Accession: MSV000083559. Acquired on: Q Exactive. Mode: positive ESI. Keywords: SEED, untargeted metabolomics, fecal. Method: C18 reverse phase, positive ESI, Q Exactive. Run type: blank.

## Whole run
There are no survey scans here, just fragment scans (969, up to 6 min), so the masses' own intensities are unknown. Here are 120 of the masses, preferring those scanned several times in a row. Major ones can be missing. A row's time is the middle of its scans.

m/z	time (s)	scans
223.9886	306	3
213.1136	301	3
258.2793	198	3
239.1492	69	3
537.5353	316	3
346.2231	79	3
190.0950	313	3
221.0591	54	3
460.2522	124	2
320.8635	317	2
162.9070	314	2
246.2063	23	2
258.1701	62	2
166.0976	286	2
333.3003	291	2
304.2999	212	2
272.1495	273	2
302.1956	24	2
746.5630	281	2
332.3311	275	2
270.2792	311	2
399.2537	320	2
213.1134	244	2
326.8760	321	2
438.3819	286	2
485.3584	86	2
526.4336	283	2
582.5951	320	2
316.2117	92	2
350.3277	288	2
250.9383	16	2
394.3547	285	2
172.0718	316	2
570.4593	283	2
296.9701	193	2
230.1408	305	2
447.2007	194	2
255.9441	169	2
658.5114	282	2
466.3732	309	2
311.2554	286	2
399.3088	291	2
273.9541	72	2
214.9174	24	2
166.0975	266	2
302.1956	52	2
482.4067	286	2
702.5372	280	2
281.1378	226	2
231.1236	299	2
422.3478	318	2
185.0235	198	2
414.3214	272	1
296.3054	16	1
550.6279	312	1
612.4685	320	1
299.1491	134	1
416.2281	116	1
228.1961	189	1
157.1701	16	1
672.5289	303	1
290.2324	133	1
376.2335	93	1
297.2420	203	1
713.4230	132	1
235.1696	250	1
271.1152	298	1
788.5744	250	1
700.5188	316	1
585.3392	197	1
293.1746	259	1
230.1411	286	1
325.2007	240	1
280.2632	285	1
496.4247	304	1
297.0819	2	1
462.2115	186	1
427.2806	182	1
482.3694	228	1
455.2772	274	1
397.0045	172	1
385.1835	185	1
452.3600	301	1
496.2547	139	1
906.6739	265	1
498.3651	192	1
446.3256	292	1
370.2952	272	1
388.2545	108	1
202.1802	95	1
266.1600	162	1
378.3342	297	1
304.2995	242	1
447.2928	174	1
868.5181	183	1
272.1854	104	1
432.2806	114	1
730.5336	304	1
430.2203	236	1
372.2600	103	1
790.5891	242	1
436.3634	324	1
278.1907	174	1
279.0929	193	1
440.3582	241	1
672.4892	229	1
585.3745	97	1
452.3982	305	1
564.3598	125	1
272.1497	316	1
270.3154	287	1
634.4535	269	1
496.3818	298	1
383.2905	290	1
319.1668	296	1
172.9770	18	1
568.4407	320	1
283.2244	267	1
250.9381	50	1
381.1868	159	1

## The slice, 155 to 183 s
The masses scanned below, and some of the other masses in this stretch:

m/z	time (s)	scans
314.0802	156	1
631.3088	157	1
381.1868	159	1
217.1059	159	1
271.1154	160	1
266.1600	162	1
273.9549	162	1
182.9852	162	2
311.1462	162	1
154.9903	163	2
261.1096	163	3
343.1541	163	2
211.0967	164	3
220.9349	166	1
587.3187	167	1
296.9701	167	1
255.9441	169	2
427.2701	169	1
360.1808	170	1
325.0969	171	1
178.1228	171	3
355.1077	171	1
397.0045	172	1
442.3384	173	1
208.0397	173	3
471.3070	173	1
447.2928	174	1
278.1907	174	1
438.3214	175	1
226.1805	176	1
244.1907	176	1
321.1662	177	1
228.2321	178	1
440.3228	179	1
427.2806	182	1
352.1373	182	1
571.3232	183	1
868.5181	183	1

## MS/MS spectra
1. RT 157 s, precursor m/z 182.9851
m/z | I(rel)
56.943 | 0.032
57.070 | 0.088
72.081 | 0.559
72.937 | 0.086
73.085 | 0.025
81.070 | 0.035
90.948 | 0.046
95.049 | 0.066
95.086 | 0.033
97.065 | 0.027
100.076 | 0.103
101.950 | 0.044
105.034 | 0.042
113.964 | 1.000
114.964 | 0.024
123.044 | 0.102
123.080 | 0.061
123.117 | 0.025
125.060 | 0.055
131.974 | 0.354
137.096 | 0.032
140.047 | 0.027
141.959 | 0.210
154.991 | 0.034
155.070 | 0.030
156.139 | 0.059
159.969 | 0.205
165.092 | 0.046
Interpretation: Probably not a sample metabolite as such: iron adduct ion, FeC5H7N2O2+. (p = 0.82)

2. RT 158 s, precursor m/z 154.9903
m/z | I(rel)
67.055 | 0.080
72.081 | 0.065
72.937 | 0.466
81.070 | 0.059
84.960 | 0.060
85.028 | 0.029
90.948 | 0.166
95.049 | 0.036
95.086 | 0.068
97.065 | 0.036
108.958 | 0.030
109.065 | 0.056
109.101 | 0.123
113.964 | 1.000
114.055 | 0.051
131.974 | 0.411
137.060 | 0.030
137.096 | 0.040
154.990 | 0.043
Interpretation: Reads as inorganic or metal-containing ion. (p = 0.80)

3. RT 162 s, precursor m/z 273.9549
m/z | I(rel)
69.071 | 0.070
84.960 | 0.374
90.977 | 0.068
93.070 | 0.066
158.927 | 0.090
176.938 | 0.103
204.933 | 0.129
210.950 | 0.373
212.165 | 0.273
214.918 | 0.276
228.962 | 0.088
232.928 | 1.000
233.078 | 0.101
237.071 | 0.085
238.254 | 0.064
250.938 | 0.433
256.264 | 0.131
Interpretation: Reads as inorganic or metal-containing ion. (p = 0.80)

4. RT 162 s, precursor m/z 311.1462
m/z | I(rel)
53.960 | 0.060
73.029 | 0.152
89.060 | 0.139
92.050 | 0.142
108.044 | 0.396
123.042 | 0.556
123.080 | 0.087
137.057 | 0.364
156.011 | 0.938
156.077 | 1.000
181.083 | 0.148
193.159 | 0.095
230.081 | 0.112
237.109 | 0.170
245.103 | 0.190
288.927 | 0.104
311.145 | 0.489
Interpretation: Ion formula probably C14H24NaO6+. This spectrum alone may not be enough to confirm it.

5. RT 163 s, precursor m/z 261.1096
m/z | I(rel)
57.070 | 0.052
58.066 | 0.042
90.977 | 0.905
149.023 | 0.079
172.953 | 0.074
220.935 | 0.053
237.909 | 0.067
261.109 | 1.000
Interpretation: The ion is C13H18NaO4+. This ion alone may not settle the call.

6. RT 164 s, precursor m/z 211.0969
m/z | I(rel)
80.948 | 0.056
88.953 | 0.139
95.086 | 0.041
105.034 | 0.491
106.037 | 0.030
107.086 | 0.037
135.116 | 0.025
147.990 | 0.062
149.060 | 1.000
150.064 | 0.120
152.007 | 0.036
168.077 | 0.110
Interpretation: Likely 2-(2-Hydroxyethoxy)ethyl benzoate, O=C(OCCOCCO)c1ccccc1 (C11H14O4, [M+H]+). (p = 0.73). Class: Benzene and substituted derivatives.
Peak assignments:
  95.086 C7H11+ (loss of C4H4O4)
  105.034 C7H5O+ benzoyl
  149.060 C9H9O2+ (loss of C2H6O2)
Ranked candidates for C11H14O4 [M+H]+:
  2-(2-Hydroxyethoxy)ethyl benzoate, O=C(OCCOCCO)c1ccccc1 0.73
  none of these 0.27

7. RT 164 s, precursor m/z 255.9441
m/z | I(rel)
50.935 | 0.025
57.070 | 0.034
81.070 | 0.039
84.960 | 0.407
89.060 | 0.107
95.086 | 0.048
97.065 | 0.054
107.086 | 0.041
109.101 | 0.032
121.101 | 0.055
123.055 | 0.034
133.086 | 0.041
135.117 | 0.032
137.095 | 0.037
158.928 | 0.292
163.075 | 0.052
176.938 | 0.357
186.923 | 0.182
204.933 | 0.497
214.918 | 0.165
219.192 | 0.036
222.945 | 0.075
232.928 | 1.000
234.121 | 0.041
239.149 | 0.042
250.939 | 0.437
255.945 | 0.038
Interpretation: Reads as inorganic or metal-containing ion. (p = 0.80)

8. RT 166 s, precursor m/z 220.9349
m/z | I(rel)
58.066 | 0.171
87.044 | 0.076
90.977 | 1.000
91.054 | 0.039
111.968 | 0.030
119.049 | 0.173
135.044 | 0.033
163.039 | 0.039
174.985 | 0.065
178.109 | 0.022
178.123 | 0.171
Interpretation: Not annotated.

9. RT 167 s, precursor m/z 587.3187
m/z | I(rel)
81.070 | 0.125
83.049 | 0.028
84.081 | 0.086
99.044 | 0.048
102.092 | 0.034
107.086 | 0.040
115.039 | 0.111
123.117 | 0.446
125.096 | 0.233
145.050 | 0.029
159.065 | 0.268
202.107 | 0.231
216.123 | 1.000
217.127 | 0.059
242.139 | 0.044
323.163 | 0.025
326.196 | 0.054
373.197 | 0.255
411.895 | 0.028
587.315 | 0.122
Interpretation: Formula candidates: C28H47N2O11+ 0.23. Low-mass fragments fit 123.117 C9H15+, 115.039 C5H7O3+, 84.081 C5H10N+, 81.070 C6H9+.

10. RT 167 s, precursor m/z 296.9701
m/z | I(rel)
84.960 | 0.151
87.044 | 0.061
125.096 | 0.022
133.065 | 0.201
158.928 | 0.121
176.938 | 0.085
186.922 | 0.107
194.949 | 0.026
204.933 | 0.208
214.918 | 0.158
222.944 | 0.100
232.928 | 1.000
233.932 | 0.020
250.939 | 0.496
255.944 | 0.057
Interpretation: Reads as inorganic or metal-containing ion. (p = 0.80)

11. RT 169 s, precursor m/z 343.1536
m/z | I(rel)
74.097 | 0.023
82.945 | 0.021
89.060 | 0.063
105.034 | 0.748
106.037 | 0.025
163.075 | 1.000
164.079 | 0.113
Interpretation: [M+H]+ of C20H22O5; best candidate, uncertain: Di(propylene glycol) dibenzoate, CC(COCC(C)OC(=O)c1ccccc1)OC(=O)c1ccccc1. (p = 0.60). Class: Benzene and substituted derivatives.
Peak assignments:
  105.034 C7H5O+
  163.075 C10H11O2+ (loss of C10H12O3)
Ranked candidates for C20H22O5 [M+H]+:
  Di(propylene glycol) dibenzoate, CC(COCC(C)OC(=O)c1ccccc1)OC(=O)c1ccccc1 0.60
  2-(2-benzoyloxypropoxy)propyl benzoate, CC(COC(=O)c1ccccc1)OCC(C)OC(=O)c1ccccc1 0.11
  3-(3-benzoyloxypropoxy)propyl benzoate, O=C(OCCCOCCCOC(=O)c1ccccc1)c1ccccc1 0.10
  2-(1-benzoyloxypropan-2-yloxy)propyl benzoate, CC(COC(=O)c1ccccc1)OC(C)COC(=O)c1ccccc1 0.09
  none of these 0.10

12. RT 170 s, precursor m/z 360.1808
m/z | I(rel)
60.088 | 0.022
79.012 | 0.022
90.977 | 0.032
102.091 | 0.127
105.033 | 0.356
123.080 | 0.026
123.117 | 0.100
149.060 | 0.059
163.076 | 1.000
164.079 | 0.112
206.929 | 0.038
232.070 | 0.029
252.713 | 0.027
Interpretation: [M+NH4]+ of C20H22O5; best candidate, uncertain: Di(propylene glycol) dibenzoate, CC(COCC(C)OC(=O)c1ccccc1)OC(=O)c1ccccc1. (p = 0.61). Class: Benzene and substituted derivatives.
Peak assignments:
  105.033 C7H5O+
  123.117 C9H15+
  149.060 C9H9O2+
  163.076 C10H11O2+ (loss of C10H15NO3)
Ranked candidates for C20H22O5 [M+NH4]+:
  Di(propylene glycol) dibenzoate, CC(COCC(C)OC(=O)c1ccccc1)OC(=O)c1ccccc1 0.61
  2-(2-benzoyloxypropoxy)propyl benzoate, CC(COC(=O)c1ccccc1)OCC(C)OC(=O)c1ccccc1 0.14
  2-(1-benzoyloxypropan-2-yloxy)propyl benzoate, CC(COC(=O)c1ccccc1)OC(C)COC(=O)c1ccccc1 0.06
  3-(3-benzoyloxypropoxy)propyl benzoate, O=C(OCCCOCCCOC(=O)c1ccccc1)c1ccccc1 0.04
  none of these 0.15

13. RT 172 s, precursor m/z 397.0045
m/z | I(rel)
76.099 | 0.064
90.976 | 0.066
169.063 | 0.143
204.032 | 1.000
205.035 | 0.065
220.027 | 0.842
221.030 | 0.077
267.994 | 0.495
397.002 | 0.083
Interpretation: Likely formula C14H10Cl2N6O2S ([M+H]+, ion C14H11Cl2N6O2S+). (p = 0.77). Class: Benzene and substituted derivatives.
Peak assignments:
  220.027 C10H7ClN3O+ (loss of C4H4ClN3OS)
  397.002 precursor

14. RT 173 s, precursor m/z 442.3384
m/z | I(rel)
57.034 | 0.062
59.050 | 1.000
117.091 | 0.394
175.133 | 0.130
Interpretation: Likely PPG (7), CC(O)COC(C)COC(C)COC(C)COC(C)COC(C)COC(C)CO (C21H44O8, [M+NH4]+). (p = 0.86).
Peak assignments:
  57.034 C3H5O+
  59.050 C3H7O+
  117.091 C6H13O2+
  175.133 C9H19O3+
Ranked candidates for C21H44O8 [M+NH4]+:
  PPG (7), CC(O)COC(C)COC(C)COC(C)COC(C)COC(C)COC(C)CO 0.86
  CC(O)COCC(C)OCC(C)OCC(C)OCC(C)OCC(C)OCC(C)O 0.03
  none of these 0.11

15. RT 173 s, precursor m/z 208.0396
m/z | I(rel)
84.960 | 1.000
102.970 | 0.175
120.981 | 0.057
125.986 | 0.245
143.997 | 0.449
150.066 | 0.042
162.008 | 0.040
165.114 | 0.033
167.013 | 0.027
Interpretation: Probably not a sample metabolite as such: calcium adduct ion, CaC7H10N3O2+. (p = 0.80)

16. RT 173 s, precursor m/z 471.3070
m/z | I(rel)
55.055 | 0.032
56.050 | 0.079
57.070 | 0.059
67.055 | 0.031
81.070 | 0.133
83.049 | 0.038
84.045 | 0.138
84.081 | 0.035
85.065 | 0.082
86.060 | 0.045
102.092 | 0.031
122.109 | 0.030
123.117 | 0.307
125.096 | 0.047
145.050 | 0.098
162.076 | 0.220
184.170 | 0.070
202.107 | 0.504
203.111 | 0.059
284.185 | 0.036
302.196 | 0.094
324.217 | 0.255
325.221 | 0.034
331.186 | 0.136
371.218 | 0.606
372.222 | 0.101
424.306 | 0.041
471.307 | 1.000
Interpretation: Ion formula probably C24H43N2O7+. (p = 0.78).
Peak assignments:
  55.055 C4H7+
  56.050 C3H6N+
  57.070 C4H9+
  67.055 C5H7+
  81.070 C6H9+
  83.049 C5H7O+
  84.045 C4H6NO+
  84.081 C5H10N+
  85.065 C5H9O+
  86.060 C4H8NO+
  102.092 C5H12NO+
  123.117 C9H15+
  125.096 C8H13O+
  145.050 C6H9O4+
  162.076 C6H12NO4+
  184.170 C11H22NO+
  202.107 C9H16NO4+
  284.185 C15H26NO4+ (loss of C9H17NO3)
  302.196 C15H28NO5+ (loss of C9H15NO2)
  324.217 C18H30NO4+ (loss of C6H13NO3)
  331.186 C15H27N2O6+ (loss of C9H16O)
  371.218 C18H31N2O6+ (loss of C6H12O)
  471.307 precursor

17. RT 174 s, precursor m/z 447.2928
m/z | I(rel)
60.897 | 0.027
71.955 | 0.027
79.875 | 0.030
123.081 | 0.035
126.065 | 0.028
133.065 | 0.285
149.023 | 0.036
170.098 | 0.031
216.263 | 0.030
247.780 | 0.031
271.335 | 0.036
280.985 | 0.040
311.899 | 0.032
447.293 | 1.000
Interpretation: Elutes with scan 14, and the two masses fit one molecule, C21H44O8, as [M+NH4]+ there and [M+Na]+ here. Likely PPG (7), CC(O)COC(C)COC(C)COC(C)COC(C)COC(C)COC(C)CO (C21H44O8, [M+Na]+). (p = 0.79). Class: Organooxygen compounds. This ion alone may not settle the call.
Peak assignments:
  123.081 C8H11O+
  133.065 C9H9O+
  447.293 precursor

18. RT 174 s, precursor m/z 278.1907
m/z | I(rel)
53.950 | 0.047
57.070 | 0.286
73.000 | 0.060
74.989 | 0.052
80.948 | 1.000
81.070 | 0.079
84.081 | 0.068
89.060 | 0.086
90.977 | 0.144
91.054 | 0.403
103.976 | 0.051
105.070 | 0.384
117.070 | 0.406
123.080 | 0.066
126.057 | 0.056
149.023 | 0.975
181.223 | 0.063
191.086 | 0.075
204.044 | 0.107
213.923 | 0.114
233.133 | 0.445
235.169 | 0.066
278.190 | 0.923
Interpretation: The ion is C20H24N+.

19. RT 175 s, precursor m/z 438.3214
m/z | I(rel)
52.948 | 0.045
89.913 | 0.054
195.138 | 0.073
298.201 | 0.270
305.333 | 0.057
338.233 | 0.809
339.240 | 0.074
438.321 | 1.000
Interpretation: Formula candidates: C25H44NO5+ 0.75. Assuming C25H44NO5+: assigned product ions: 338.233 C19H32NO4+, 298.201 C16H28NO4+, 195.138 C12H19O2+.

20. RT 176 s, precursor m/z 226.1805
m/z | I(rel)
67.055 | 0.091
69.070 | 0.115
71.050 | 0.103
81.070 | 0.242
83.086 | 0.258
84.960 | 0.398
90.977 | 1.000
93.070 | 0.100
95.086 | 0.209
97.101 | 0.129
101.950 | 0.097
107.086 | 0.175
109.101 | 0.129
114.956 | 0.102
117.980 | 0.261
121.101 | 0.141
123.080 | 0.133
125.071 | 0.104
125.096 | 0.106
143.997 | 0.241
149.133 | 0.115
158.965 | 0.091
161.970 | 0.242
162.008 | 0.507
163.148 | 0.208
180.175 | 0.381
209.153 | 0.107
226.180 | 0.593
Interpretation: Ion formula probably C13H24NO2+. A better scan would help confirm this.

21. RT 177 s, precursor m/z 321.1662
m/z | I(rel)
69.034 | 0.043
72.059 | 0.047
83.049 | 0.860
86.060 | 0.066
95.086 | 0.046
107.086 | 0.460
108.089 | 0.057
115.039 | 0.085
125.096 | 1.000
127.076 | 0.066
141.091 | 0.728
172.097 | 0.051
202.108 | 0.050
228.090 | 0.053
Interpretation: Formula candidates: C13H25N2O7+ 0.74. If right, neutral C13H24N2O7, [M+H]+. Assuming C13H25N2O7+: assigned ions: 202.108 C9H16NO4+, 172.097 C8H14NO3+, 141.091 C8H13O2+, 127.076 C7H11O2+, 125.096 C8H13O+, 115.039 C5H7O3+, 107.086 C8H11+, 95.086 C7H11+, 86.060 C4H8NO+, 83.049 C5H7O+, 69.034 C4H5O+.

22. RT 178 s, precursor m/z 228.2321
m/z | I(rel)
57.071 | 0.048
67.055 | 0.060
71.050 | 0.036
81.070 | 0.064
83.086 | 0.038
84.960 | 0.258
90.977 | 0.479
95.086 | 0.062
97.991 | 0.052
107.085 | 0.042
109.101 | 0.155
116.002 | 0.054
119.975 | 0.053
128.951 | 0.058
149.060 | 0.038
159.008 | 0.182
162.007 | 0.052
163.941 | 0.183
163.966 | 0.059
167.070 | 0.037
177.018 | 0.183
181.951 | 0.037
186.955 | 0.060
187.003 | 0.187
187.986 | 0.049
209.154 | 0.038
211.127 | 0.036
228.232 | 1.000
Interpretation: Ion formula probably C14H30NO+. A better scan would help confirm this. Much of the strong signal is not assigned to this ion.

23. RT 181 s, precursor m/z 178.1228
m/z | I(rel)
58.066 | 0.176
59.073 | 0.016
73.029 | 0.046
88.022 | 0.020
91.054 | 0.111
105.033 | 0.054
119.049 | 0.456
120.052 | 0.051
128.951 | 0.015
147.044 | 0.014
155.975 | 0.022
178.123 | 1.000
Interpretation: Likely trimethyl(phenacyl)azanium, C[N+](C)(C)CC(=O)c1ccccc1 (C11H16NO, [M]+). (p = 0.76).
Peak assignments:
  58.066 C3H8N+ dimethyliminium
  91.054 C7H7+ (loss of C4H9NO)
  105.033 C7H5O+ benzoyl
  119.049 C8H7O+ (loss of C3H9N)
  178.123 precursor
Ranked candidates for C11H16NO [M]+:
  trimethyl(phenacyl)azanium, C[N+](C)(C)CC(=O)c1ccccc1 0.76
  none of these 0.24

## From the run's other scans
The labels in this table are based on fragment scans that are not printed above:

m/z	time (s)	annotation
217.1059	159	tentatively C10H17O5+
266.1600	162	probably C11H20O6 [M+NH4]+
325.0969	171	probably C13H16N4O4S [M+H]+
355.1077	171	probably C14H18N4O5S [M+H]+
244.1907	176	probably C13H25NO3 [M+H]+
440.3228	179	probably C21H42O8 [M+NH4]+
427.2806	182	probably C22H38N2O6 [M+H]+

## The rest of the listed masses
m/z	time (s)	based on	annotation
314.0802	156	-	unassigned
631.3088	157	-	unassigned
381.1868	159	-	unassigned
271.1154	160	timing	probably [M+Na]+ of the molecule that gives 266.1600 (C11H20O6)
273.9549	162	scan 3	probably an inorganic or metal-containing ion
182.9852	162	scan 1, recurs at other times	probably an iron adduct ion (perhaps background, or a peak's tail)
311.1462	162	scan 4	tentatively C14H24NaO6+
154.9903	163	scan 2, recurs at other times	probably an inorganic or metal-containing ion (perhaps background, or a peak's tail)
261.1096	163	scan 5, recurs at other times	probably C13H18NaO4+ (perhaps background, or a peak's tail)
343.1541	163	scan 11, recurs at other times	tentatively Di(propylene glycol) dibenzoate, C20H22O5 [M+H]+, usually a lab contaminant (perhaps background, or a peak's tail)
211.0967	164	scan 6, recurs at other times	likely 2-(2-Hydroxyethoxy)ethyl benzoate, C11H14O4 [M+H]+, usually a lab contaminant (perhaps background, or a peak's tail)
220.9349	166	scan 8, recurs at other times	unassigned (perhaps background, or a peak's tail)
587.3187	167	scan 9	unassigned
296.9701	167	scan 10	probably an inorganic or metal-containing ion
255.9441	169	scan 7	probably an inorganic or metal-containing ion
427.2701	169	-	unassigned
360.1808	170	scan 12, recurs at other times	tentatively Di(propylene glycol) dibenzoate, C20H22O5 [M+NH4]+, usually a lab contaminant (perhaps background, or a peak's tail)
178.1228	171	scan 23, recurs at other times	likely trimethyl(phenacyl)azanium, C11H16NO [M]+ (perhaps background, or a peak's tail)
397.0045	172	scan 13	probably C14H10Cl2N6O2S [M+H]+
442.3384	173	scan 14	likely PPG (7), C21H44O8 [M+NH4]+, usually a lab contaminant
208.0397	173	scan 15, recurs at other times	probably a calcium adduct ion (perhaps background, or a peak's tail)
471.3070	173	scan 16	tentatively C24H43N2O7+
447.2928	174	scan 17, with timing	probably [M+Na]+ of the molecule that gives 442.3384 (likely PPG (7)), usually a lab contaminant
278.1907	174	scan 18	probably C20H24N+
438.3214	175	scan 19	unassigned
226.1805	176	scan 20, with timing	probably [M+H-H2O]+ of the molecule that gives 244.1907 (C13H25NO3)
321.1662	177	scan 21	unassigned
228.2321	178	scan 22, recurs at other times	tentatively C14H30NO+ (the spectrum may be mixed) (perhaps background, or a peak's tail)
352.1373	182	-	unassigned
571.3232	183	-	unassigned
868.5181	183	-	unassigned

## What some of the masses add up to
- At 162 s, 2 masses probably come from one molecule, C11H20O6: 266.1600 [M+NH4]+ and 271.1154 [M+Na]+.
- At 173 s, 2 masses probably come from one molecule, likely PPG (7) (C21H44O8), usually a lab contaminant: 442.3384 [M+NH4]+ and 447.2928 [M+Na]+.
- At 176 s, 2 masses probably come from one molecule, C13H25NO3: 244.1907 [M+H]+ and 226.1805 [M+H-H2O]+.